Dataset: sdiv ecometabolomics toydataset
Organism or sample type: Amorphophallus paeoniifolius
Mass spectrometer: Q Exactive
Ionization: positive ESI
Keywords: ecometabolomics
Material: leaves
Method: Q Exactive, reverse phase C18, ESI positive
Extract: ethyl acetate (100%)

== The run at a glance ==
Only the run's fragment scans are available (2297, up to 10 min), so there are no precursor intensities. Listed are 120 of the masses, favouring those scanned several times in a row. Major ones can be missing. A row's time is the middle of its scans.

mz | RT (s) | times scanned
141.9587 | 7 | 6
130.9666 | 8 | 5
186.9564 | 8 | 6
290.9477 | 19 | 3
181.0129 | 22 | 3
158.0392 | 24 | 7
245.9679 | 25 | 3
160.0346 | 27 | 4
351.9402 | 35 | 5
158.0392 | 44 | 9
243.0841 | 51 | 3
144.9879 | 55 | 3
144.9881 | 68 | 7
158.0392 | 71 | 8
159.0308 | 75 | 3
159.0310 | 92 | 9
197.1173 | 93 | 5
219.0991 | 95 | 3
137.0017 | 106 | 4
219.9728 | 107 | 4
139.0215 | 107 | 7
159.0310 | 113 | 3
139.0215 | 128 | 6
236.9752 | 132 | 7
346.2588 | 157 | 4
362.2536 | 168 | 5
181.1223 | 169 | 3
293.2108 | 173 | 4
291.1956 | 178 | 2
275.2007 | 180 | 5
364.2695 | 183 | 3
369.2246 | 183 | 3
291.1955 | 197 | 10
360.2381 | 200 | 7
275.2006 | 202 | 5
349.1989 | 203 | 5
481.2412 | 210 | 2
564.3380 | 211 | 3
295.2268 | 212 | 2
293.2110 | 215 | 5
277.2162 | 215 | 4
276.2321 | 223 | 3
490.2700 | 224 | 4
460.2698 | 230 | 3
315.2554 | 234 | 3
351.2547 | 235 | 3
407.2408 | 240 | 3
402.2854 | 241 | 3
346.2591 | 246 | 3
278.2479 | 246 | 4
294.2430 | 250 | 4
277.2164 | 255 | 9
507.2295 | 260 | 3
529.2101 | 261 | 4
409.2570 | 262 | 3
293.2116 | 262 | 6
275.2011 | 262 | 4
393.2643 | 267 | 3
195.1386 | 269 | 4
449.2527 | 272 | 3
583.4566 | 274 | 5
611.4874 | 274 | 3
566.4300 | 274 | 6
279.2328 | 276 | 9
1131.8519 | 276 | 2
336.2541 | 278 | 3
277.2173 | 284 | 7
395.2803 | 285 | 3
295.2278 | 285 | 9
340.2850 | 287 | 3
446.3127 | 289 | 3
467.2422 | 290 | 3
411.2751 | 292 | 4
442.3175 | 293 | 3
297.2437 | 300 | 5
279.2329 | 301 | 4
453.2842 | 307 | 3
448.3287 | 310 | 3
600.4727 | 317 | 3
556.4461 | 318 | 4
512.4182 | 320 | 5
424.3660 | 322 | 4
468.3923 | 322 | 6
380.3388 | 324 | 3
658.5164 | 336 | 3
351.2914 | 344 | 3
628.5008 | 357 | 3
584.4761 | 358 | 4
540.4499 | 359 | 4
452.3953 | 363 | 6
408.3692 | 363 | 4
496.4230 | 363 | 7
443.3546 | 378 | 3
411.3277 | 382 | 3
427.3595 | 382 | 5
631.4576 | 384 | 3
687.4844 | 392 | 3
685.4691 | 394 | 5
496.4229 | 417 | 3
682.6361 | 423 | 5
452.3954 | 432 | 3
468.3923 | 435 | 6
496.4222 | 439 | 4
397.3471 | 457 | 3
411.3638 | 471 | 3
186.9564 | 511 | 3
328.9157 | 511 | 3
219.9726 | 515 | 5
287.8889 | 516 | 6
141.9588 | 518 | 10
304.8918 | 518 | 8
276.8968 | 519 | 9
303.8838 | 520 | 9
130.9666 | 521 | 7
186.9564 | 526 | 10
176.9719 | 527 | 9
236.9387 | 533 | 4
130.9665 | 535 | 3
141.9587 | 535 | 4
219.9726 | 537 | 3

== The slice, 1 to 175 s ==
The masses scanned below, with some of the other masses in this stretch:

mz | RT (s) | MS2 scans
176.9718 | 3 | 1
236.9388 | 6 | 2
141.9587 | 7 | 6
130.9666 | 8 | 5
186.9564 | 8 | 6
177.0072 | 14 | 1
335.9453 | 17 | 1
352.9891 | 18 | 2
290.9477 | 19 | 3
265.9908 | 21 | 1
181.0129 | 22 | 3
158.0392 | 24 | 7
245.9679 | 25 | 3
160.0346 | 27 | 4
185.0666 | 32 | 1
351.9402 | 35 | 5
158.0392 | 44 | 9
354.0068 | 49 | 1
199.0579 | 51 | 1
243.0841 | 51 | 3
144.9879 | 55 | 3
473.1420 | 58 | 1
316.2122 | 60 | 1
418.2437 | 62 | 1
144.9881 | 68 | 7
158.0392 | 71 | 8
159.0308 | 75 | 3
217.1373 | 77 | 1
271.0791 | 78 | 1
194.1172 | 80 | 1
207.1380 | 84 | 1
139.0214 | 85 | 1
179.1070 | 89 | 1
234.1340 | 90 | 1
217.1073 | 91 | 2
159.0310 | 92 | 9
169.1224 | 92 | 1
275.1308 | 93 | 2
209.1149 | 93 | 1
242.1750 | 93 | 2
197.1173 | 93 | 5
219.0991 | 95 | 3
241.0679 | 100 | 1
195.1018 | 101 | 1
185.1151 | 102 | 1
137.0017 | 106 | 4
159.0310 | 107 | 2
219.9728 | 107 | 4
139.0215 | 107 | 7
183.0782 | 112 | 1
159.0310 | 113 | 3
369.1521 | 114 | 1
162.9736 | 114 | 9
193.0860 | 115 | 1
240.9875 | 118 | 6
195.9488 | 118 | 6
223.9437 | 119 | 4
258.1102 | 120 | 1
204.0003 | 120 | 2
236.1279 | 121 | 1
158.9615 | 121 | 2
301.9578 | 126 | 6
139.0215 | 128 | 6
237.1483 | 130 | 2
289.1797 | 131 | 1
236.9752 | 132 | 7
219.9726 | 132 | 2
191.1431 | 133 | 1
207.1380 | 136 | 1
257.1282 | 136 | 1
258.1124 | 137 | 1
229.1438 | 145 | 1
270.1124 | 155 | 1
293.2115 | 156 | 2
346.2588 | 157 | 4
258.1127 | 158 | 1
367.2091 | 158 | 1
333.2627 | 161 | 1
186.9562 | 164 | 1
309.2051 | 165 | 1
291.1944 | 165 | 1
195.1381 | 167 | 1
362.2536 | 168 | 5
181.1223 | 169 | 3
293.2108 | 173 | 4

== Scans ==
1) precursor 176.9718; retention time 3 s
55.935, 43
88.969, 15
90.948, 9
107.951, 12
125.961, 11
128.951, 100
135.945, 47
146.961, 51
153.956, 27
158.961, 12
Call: Reads as inorganic or metal-containing ion.

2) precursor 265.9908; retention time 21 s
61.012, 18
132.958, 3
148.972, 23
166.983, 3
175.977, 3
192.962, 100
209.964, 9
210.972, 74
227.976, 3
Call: Ranked ion formulas (unconfirmed): C6H8N3O5S2+ 0.62. The first would be C6H7N3O5S2 as [M+H]+. Assuming C6H8N3O5S2+: assigned ions: 209.964 C3H4N3O4S2+, 61.012 C2H5S+.

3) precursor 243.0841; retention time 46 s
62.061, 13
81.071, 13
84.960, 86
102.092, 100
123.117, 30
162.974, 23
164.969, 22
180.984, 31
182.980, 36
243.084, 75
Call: By mass alone: 81.071 C6H9+, 62.061 C2H8NO+.

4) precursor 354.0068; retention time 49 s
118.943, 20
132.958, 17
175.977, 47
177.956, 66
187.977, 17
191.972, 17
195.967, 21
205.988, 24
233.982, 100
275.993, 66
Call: Reads as inorganic or metal-containing ion.

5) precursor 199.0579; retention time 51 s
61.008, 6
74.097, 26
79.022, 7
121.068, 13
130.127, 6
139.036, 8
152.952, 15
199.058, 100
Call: Losses from the precursor: C2H4O2 to 139.036.

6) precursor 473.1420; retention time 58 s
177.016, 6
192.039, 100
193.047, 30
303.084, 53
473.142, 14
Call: C22H26NaO10+; most likely C22H26O10 as [M+Na]+. No structure assigned.
Annotated peaks: 177.016: C7H6NaO4+ | 193.047: C8H10NaO4+ | 303.084: C14H16NaO6+ | 473.142: C22H26NaO10+ precursor

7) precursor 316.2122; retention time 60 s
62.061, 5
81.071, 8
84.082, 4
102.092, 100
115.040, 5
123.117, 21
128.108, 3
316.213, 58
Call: C16H30NO5+; most likely C16H29NO5 as [M+H]+. No structure assigned. Likely class: Fatty Acyls.
Ranked candidates for C16H29NO5 [M+H]+: 0.11 COC(=O)CCC(=O)OCCN1C(C)(C)CC(O)CC1(C)C | 0.03 CC1(C)CC(OC(=O)CCCC(=O)O)CC(C)(C)N1CCO (in silico) | 0.03 COC(=O)CCC(=O)OC1CC(C)(C)N(CCO)C(C)(C)C1 (in silico) | 0.83 something else
Annotated peaks: 62.061: C2H8NO+ | 81.071: C6H9+ | 84.082: C5H10N+ | 102.092: C5H12NO+ | 115.040: C5H7O3+ | 123.117: C9H15+ | 316.213: C16H30NO5+ precursor

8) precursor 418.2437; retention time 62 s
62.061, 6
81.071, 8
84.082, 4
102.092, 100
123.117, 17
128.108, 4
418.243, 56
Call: Ion formula probably C20H36NO8+. This ion alone may not settle the call.
Annotated peaks: 62.061: C2H8NO+ | 81.071: C6H9+ | 102.092: C5H12NO+ | 123.117: C9H15+ | 418.243: C20H36NO8+ precursor

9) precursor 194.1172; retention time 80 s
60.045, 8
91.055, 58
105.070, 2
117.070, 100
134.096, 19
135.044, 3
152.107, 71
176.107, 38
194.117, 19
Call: C11H16NO2+; most likely C11H15NO2 as [M+H]+. No structure assigned. Likely class: Benzene and substituted derivatives. This scan alone may not settle the call.
Ranked candidates for C11H15NO2 [M+H]+: 0.45 N-(1-Hydroxy-3-phenylpropan-2-yl)acetamide, CC(=O)NC(CO)Cc1ccccc1 | 0.55 something else
Annotated peaks: 60.045: C2H6NO+ | 91.055: C7H7+ | 117.070: C9H9+ (C2H7NO2 lost) | 134.096: C9H12N+ (C2H4O2 lost) | 152.107: C9H14NO+ (C2H2O lost) | 176.107: C11H14NO+ (H2O lost) | 194.117: C11H16NO2+ precursor

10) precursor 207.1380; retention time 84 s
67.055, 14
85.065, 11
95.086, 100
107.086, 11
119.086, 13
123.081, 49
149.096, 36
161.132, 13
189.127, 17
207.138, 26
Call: Ion formula C13H19O2+; adduct and structure open.
Ranked candidates for C13H18O2 [M+H]+: 0.08 4-Oxo-b-ionone, CC(=O)C=CC1=C(C)C(=O)CCC1(C)C | 0.05 3,5,5-trimethyl-4-[(E)-3-oxobut-1-enyl]cyclohex-2-en-1-one, CC(=O)C=CC1C(C)=CC(=O)CC1(C)C | 0.87 something else
Annotated peaks: 67.055: C5H7+ | 85.065: C5H9O+ | 95.086: C7H11+ | 107.086: C8H11+ | 119.086: C9H11+ (C4H8O2 lost) | 123.081: C8H11O+ (C5H8O lost) | 149.096: C10H13O+ (C3H6O lost) | 161.132: C12H17+ (CH2O2 lost) | 189.127: C13H17O+ (H2O lost) | 207.138: C13H19O2+ precursor

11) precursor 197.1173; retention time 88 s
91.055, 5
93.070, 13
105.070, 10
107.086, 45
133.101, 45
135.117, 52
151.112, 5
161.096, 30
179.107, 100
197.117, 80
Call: Level 2: Loliolide | C11H16O3 | [M+H]+ | CC1(C)CC(O)CC2(C)OC(=O)C=C12 Isomers are not excluded. Compound class: Organoheterocyclic compounds / Benzofurans.
Annotated peaks: 91.055: C7H7+ | 93.070: C7H9+ | 105.070: C8H9+ (C3H8O3 lost) | 107.086: C8H11+ (C3H6O3 lost) | 133.101: C10H13+ (CH2O2 + H2O lost) | 135.117: C10H15+ (CH2O3 lost) | 151.112: C10H15O+ (CH2O2 lost) | 161.096: C11H13O+ (2 H2O lost) | 179.107: C11H15O2+ (H2O lost) | 197.117: C11H17O3+ precursor

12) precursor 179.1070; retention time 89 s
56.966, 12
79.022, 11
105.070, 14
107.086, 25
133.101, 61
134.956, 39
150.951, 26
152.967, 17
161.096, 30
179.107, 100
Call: Elutes with scan 11, and the two masses fit one molecule, C11H16O3, as [M+H]+ there and [M+H-H2O]+ here. So this ion is probably C11H15O2+.
Ranked candidates: 0.26 Loliolide, CC1(C)CC(O)CC2(C)OC(=O)C=C12 as [M+H-H2O]+ | 0.14 Actinidiolide, CC1(C)CC=CC2(C)OC(=O)C=C12 as [M+H]+ | 0.06 4a,7-dimethyl-6,8a-dihydro-5H-chromen-2-one, CC1=CC2OC(=O)C=CC2(C)CC1 as [M+H]+ | 0.03 5,7,7-trimethyl-6,7a-dihydro-1-benzofuran-2-one, CC1=CC2=CC(=O)OC2C(C)(C)C1 as [M+H]+ | 0.51 something else
Annotated peaks: 105.070: C8H9+ (C3H6O2 lost) | 107.086: C8H11+ (C3H4O2 lost) | 133.101: C10H13+ (CH2O2 lost) | 161.096: C11H13O+ (H2O lost) | 179.107: C11H15O2+ precursor

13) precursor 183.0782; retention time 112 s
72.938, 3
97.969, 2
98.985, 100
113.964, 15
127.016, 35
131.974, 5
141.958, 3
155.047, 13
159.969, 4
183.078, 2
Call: C6H15O4P, seen as [M+H]+; assigned to Triethyl phosphate, CCOP(=O)(OCC)OCC. Likely class: Organic phosphoric acids and derivatives.
Ranked candidates for C6H15O4P [M+H]+: 0.97 Triethyl phosphate, CCOP(=O)(OCC)OCC | 0.03 something else
Annotated peaks: 98.985: H4O4P+ (C6H12 lost) | 127.016: C2H8O4P+ (C4H8 lost) | 155.047: C4H12O4P+ (C2H4 lost) | 183.078: C6H16O4P+ precursor

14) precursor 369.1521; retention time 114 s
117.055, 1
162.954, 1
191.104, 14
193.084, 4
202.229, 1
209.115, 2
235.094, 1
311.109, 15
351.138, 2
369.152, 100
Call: Ion formula probably C16H26NaO8+.
Annotated peaks: 117.055: C5H9O3+ | 191.104: C10H16NaO2+ | 193.084: C9H14NaO3+ | 209.115: C10H18NaO3+ | 235.094: C11H16NaO4+ | 311.109: C13H20NaO7+ (C3H6O lost) | 369.152: C16H26NaO8+ precursor

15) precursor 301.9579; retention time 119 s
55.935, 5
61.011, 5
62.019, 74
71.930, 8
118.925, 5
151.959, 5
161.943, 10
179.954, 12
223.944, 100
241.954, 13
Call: Reads as inorganic or metal-containing ion.

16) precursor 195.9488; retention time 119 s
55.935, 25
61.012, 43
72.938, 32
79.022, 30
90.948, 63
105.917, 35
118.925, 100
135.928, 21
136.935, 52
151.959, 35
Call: Reads as inorganic or metal-containing ion.

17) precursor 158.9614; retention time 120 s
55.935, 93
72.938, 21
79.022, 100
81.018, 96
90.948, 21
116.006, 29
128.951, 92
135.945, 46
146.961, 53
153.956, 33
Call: Reads as salt cluster ion.

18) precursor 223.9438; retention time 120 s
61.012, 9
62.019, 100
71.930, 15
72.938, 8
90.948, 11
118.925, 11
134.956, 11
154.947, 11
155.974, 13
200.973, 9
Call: Reads as inorganic or metal-containing ion.

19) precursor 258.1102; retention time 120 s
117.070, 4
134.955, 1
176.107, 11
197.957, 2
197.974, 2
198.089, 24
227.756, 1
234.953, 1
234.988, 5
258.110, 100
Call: Ion formula probably C13H17NNaO3+.
Ranked candidates for C13H17NO3 [M+Na]+: 0.10 2(S)-2-acetamido-3-phenylpropylacetate, CC(=O)NC(COC(C)=O)Cc1ccccc1 | 0.08 (3-acetamido-3-phenylpropyl) acetate, CC(=O)NC(CCOC(C)=O)c1ccccc1 | 0.82 something else
Annotated peaks: 117.070: C9H9+ | 198.089: C11H13NNaO+ (C2H4O2 lost) | 258.110: C13H17NNaO3+ precursor

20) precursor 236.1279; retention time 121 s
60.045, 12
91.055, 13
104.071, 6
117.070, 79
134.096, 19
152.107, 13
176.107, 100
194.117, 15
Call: [M+H]+ of C13H17NO3, probably 2(S)-2-acetamido-3-phenylpropylacetate, CC(=O)NC(COC(C)=O)Cc1ccccc1. Likely class: Benzene and substituted derivatives.
Ranked candidates for C13H17NO3 [M+H]+: 0.80 2(S)-2-acetamido-3-phenylpropylacetate, CC(=O)NC(COC(C)=O)Cc1ccccc1 | 0.20 something else
Annotated peaks: 60.045: C2H6NO+ | 91.055: C7H7+ benzyl/tropylium | 104.071: C4H10NO2+ | 117.070: C9H9+ | 134.096: C9H12N+ | 152.107: C9H14NO+ (C4H4O2 lost) | 176.107: C11H14NO+ (*CC(Cc1ccccc1)NC(C)=O) | 194.117: C11H16NO2+ (C2H2O lost)

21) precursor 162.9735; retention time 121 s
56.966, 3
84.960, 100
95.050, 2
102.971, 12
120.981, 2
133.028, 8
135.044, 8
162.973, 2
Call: Reads as calcium adduct ion (CaC3H7O3S+).

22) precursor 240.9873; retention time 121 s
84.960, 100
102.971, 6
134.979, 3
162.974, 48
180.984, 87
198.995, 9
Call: Reads as inorganic or metal-containing ion.

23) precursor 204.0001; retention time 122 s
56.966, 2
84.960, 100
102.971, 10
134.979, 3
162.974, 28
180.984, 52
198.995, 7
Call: Reads as inorganic or metal-containing ion.

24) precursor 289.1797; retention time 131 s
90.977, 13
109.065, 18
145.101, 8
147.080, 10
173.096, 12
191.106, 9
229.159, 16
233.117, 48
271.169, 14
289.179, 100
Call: Ion formula C18H25O3+; adduct and structure open.
Annotated peaks: 109.065: C7H9O+ | 145.101: C11H13+ | 147.080: C10H11O+ | 173.096: C12H13O+ | 191.106: C12H15O2+ (C6H10O lost) | 229.159: C16H21O+ (C2H4O2 lost) | 233.117: C14H17O3+ (C4H8 lost) | 271.169: C18H23O2+ (H2O lost) | 289.179: C18H25O3+ precursor

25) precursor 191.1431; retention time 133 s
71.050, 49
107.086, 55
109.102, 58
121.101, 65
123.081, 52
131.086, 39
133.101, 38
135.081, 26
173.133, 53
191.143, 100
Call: Ion formula C13H19O+; adduct and structure open.
Ranked candidates for C13H18O [M+H]+: 0.25 4-(2,6,6-trimethylcyclohex-2-en-1-ylidene)but-3-en-2-one, CC(=O)C=C=C1C(C)=CCCC1(C)C | 0.07 4-(6,6-dimethyl-2-bicyclo[3.1.1]hept-2-enyl)but-3-en-2-one, CC(=O)C=CC1=CCC2CC1C2(C)C | 0.04 6,10-dimethylundeca-3,5,7,9-tetraen-2-one, CC(=O)C=CC=C(C)C=CC=C(C)C | 0.04 CC(=O)C=CC1=C(C)CC2C1C2(C)C | 0.60 something else
Annotated peaks: 71.050: C4H7O+ | 107.086: C8H11+ (C5H8O lost) | 109.102: C8H13+ (C5H6O lost) | 121.101: C9H13+ (C4H6O lost) | 123.081: C8H11O+ (C5H8 lost) | 131.086: C10H11+ (C3H8O lost) | 133.101: C10H13+ (C3H6O lost) | 135.081: C9H11O+ (C4H8 lost) | 173.133: C13H17+ (H2O lost) | 191.143: C13H19O+ precursor

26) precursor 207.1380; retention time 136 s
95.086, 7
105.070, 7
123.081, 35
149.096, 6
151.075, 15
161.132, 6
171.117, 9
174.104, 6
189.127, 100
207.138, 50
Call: Ion formula C13H19O2+; adduct and structure open.
Annotated peaks: 95.086: C7H11+ | 105.070: C8H9+ | 123.081: C8H11O+ (C5H8O lost) | 149.096: C10H13O+ (C3H6O lost) | 151.075: C9H11O2+ (C4H8 lost) | 161.132: C12H17+ (CH2O2 lost) | 171.117: C13H15+ (2 H2O lost) | 189.127: C13H17O+ (H2O lost) | 207.138: C13H19O2+ precursor

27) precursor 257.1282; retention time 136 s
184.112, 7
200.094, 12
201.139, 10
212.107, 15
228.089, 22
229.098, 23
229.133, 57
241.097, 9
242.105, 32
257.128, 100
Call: Ion formula C15H17N2O2+; adduct and structure open.
Annotated peaks: 184.112: C13H14N+ (C2H3NO2 lost) | 201.139: C13H17N2+ (C2O2 lost) | 212.107: C14H14NO+ (CH3NO lost) | 229.098: C13H13N2O2+ (C2H4 lost) | 229.133: C14H17N2O+ (CO lost) | 241.097: C14H13N2O2+ (CH4 lost) | 257.128: C15H17N2O2+ precursor

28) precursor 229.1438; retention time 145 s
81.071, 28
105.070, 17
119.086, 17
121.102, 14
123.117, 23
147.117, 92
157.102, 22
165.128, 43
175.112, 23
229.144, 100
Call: Lipid FA 12:2;O2 (C12H20O4, [M+H]+), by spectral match. The places of the oxygens and of any double bond are not determined. Class: fatty acid.
Annotated peaks: 81.071: C6H9+ | 105.070: C8H9+ | 119.086: C9H11+ | 121.102: C9H13+ | 123.117: C9H15+ | 147.117: C11H15+ | 157.102: C12H13+ | 165.128: C11H17O+ (CH2O2 + H2O lost) | 175.112: C12H15O+ (3 H2O lost) | 229.144: C12H21O4+ precursor

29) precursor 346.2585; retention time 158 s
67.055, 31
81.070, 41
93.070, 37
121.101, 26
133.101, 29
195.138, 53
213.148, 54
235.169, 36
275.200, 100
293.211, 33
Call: C18H36NO5+; most likely C18H32O5 as [M+NH4]+. No structure assigned. Likely class: Fatty Acyls.
Annotated peaks: 67.055: C5H7+ | 81.070: C6H9+ | 93.070: C7H9+ | 121.101: C9H13+ | 133.101: C10H13+ | 213.148: C12H21O3+ | 235.169: C15H23O2+ | 275.200: C18H27O2+ | 293.211: C18H29O3+ (2 H2O + NH3 lost)

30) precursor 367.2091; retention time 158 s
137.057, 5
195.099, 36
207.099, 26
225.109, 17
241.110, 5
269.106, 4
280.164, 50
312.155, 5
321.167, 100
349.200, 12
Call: Ranked ion formulas (unconfirmed): C18H32NaO6+ 0.57. The first would be C18H32O6 as [M+Na]+. Assuming C18H32NaO6+: peaks explained: 349.200 C18H30NaO5+, 321.167 C16H26NaO5+, 241.110 C12H17O5+, 225.109 C10H18NaO4+, 207.099 C10H16NaO3+, 195.099 C9H16NaO3+, 137.057 C6H10NaO2+. Losses from the precursor: H2O to 349.200, C2H6O to 321.167.

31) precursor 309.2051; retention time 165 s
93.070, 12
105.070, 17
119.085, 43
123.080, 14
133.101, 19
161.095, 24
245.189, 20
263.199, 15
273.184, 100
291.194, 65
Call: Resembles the [M+H-H2O]+ spectrum of FA 18:2;O3 (m/z 311.2217); the precursor differs by -H2. Ion formula C18H29O4+. The formula is firmer than the structure.
Annotated peaks: 93.070: C7H9+ | 105.070: C8H9+ | 119.085: C9H11+ | 123.080: C8H11O+ | 133.101: C10H13+ | 161.095: C11H13O+ | 273.184: C18H25O2+ (2 H2O lost) | 291.194: C18H27O3+ (H2O lost)

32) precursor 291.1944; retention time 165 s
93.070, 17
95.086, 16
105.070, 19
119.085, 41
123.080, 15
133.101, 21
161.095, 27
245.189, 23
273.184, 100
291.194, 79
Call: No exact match. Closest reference: FA 18:2;O3 ([M+H-2H2O]+ 293.2111), shifted by -2.0157 (-H2). That gives C18H27O3+. The formula is firmer than the structure.
Annotated peaks: 93.070: C7H9+ | 95.086: C7H11+ | 105.070: C8H9+ | 119.085: C9H11+ | 123.080: C8H11O+ | 133.101: C10H13+ | 161.095: C11H13O+ | 245.189: C17H25O+ (CH2O2 lost) | 273.184: C18H25O2+ (H2O lost) | 291.194: C18H27O3+ precursor

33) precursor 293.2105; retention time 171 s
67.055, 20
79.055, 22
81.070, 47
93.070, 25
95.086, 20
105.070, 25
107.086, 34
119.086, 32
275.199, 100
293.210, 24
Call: Ion formula C18H29O3+; adduct and structure open. Likely class: Fatty Acyls.
Annotated peaks: 67.055: C5H7+ | 79.055: C6H7+ | 81.070: C6H9+ | 93.070: C7H9+ | 95.086: C7H11+ | 105.070: C8H9+ | 107.086: C8H11+ | 119.086: C9H11+ | 275.199: C18H27O2+ (H2O lost) | 293.210: C18H29O3+ precursor

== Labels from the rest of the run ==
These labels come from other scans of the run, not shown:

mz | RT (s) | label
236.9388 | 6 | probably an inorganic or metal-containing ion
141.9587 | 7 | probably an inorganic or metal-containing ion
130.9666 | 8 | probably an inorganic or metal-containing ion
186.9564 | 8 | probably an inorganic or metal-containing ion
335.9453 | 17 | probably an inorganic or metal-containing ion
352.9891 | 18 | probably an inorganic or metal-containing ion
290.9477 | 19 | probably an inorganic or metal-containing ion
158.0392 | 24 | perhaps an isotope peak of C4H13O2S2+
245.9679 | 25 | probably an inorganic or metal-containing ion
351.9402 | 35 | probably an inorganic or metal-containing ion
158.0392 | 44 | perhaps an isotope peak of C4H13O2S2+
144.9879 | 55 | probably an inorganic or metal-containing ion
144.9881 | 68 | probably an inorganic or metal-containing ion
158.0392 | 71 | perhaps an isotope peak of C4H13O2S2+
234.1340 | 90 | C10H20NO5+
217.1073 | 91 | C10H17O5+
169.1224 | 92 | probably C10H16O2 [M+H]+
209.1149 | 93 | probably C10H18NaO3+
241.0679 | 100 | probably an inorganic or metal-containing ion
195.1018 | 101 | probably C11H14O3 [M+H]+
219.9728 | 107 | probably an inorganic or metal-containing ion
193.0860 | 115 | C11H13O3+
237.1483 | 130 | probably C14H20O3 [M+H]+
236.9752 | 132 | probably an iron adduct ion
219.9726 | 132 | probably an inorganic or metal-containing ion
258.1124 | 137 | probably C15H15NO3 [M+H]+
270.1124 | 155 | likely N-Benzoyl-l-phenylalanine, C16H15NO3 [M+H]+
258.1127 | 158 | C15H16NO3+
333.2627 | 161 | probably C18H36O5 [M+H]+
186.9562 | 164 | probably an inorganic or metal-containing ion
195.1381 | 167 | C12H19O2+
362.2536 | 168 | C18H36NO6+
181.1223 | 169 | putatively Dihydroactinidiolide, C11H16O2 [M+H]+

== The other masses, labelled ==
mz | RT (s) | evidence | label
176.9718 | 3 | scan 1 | probably an inorganic or metal-containing ion
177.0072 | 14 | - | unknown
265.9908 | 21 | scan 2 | unknown
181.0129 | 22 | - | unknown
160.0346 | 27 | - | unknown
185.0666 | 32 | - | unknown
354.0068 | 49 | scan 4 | probably an inorganic or metal-containing ion
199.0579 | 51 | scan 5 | unknown
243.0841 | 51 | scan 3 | unknown
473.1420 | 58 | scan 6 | probably C22H26O10 [M+Na]+
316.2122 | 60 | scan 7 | probably C16H29NO5 [M+H]+
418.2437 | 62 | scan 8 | tentatively C20H36NO8+
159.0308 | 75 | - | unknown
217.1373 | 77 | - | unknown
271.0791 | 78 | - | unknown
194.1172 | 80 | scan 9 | probably C11H15NO2 [M+H]+
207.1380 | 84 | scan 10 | C13H19O2+
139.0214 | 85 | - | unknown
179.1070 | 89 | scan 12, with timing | probably [M+H-H2O]+ of the molecule that gives 197.1173 (putatively Loliolide)
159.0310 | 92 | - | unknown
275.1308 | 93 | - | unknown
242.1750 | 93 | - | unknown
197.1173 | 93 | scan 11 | putatively Loliolide, C11H16O3 [M+H]+
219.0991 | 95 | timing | probably [M+Na]+ of the molecule that gives 197.1173 (putatively Loliolide)
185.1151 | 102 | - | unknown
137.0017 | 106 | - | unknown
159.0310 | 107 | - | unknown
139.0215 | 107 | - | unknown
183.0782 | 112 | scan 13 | Triethyl phosphate, C6H15O4P [M+H]+, usually a lab contaminant
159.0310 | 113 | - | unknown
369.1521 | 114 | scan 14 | tentatively C16H26NaO8+
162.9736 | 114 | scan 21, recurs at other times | probably a calcium adduct ion (perhaps background, or a peak's tail)
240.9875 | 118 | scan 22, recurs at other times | probably an inorganic or metal-containing ion (perhaps background, or a peak's tail)
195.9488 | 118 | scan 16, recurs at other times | probably an inorganic or metal-containing ion (perhaps background, or a peak's tail)
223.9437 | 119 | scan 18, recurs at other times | probably an inorganic or metal-containing ion (perhaps background, or a peak's tail)
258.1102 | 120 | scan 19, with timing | probably [M+Na]+ of the molecule that gives 236.1279 (likely 2(S)-2-acetamido-3-phenylpropylacetate)
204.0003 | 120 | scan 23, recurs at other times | probably an inorganic or metal-containing ion (perhaps background, or a peak's tail)
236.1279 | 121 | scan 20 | likely 2(S)-2-acetamido-3-phenylpropylacetate, C13H17NO3 [M+H]+
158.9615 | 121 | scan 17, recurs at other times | probably a salt cluster ion (perhaps background, or a peak's tail)
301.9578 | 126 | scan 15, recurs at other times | probably an inorganic or metal-containing ion (perhaps background, or a peak's tail)
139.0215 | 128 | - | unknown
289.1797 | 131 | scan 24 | C18H25O3+
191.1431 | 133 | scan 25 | C13H19O+
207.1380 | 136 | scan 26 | C13H19O2+
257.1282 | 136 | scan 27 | C15H17N2O2+
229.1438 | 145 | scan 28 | putatively FA 12:2;O2, C12H20O4 [M+H]+
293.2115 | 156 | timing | probably [M+H-2H2O]+ of the molecule that gives 346.2588 (C18H32O5)
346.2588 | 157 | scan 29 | probably C18H32O5 [M+NH4]+
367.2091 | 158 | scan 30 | unknown
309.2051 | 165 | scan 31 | C18H29O4+
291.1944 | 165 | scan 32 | C18H27O3+
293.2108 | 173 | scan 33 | C18H29O3+

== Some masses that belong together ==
- At 93 s, 3 masses probably come from one molecule, putatively Loliolide (C11H16O3): 197.1173 [M+H]+, 219.0991 [M+Na]+ and 179.1070 [M+H-H2O]+.
- At 121 s, 2 masses probably come from one molecule, likely 2(S)-2-acetamido-3-phenylpropylacetate (C13H17NO3): 236.1279 [M+H]+ and 258.1102 [M+Na]+.
- At 157 s, 2 masses probably come from one molecule, C18H32O5: 346.2588 [M+NH4]+ and 293.2115 [M+H-2H2O]+.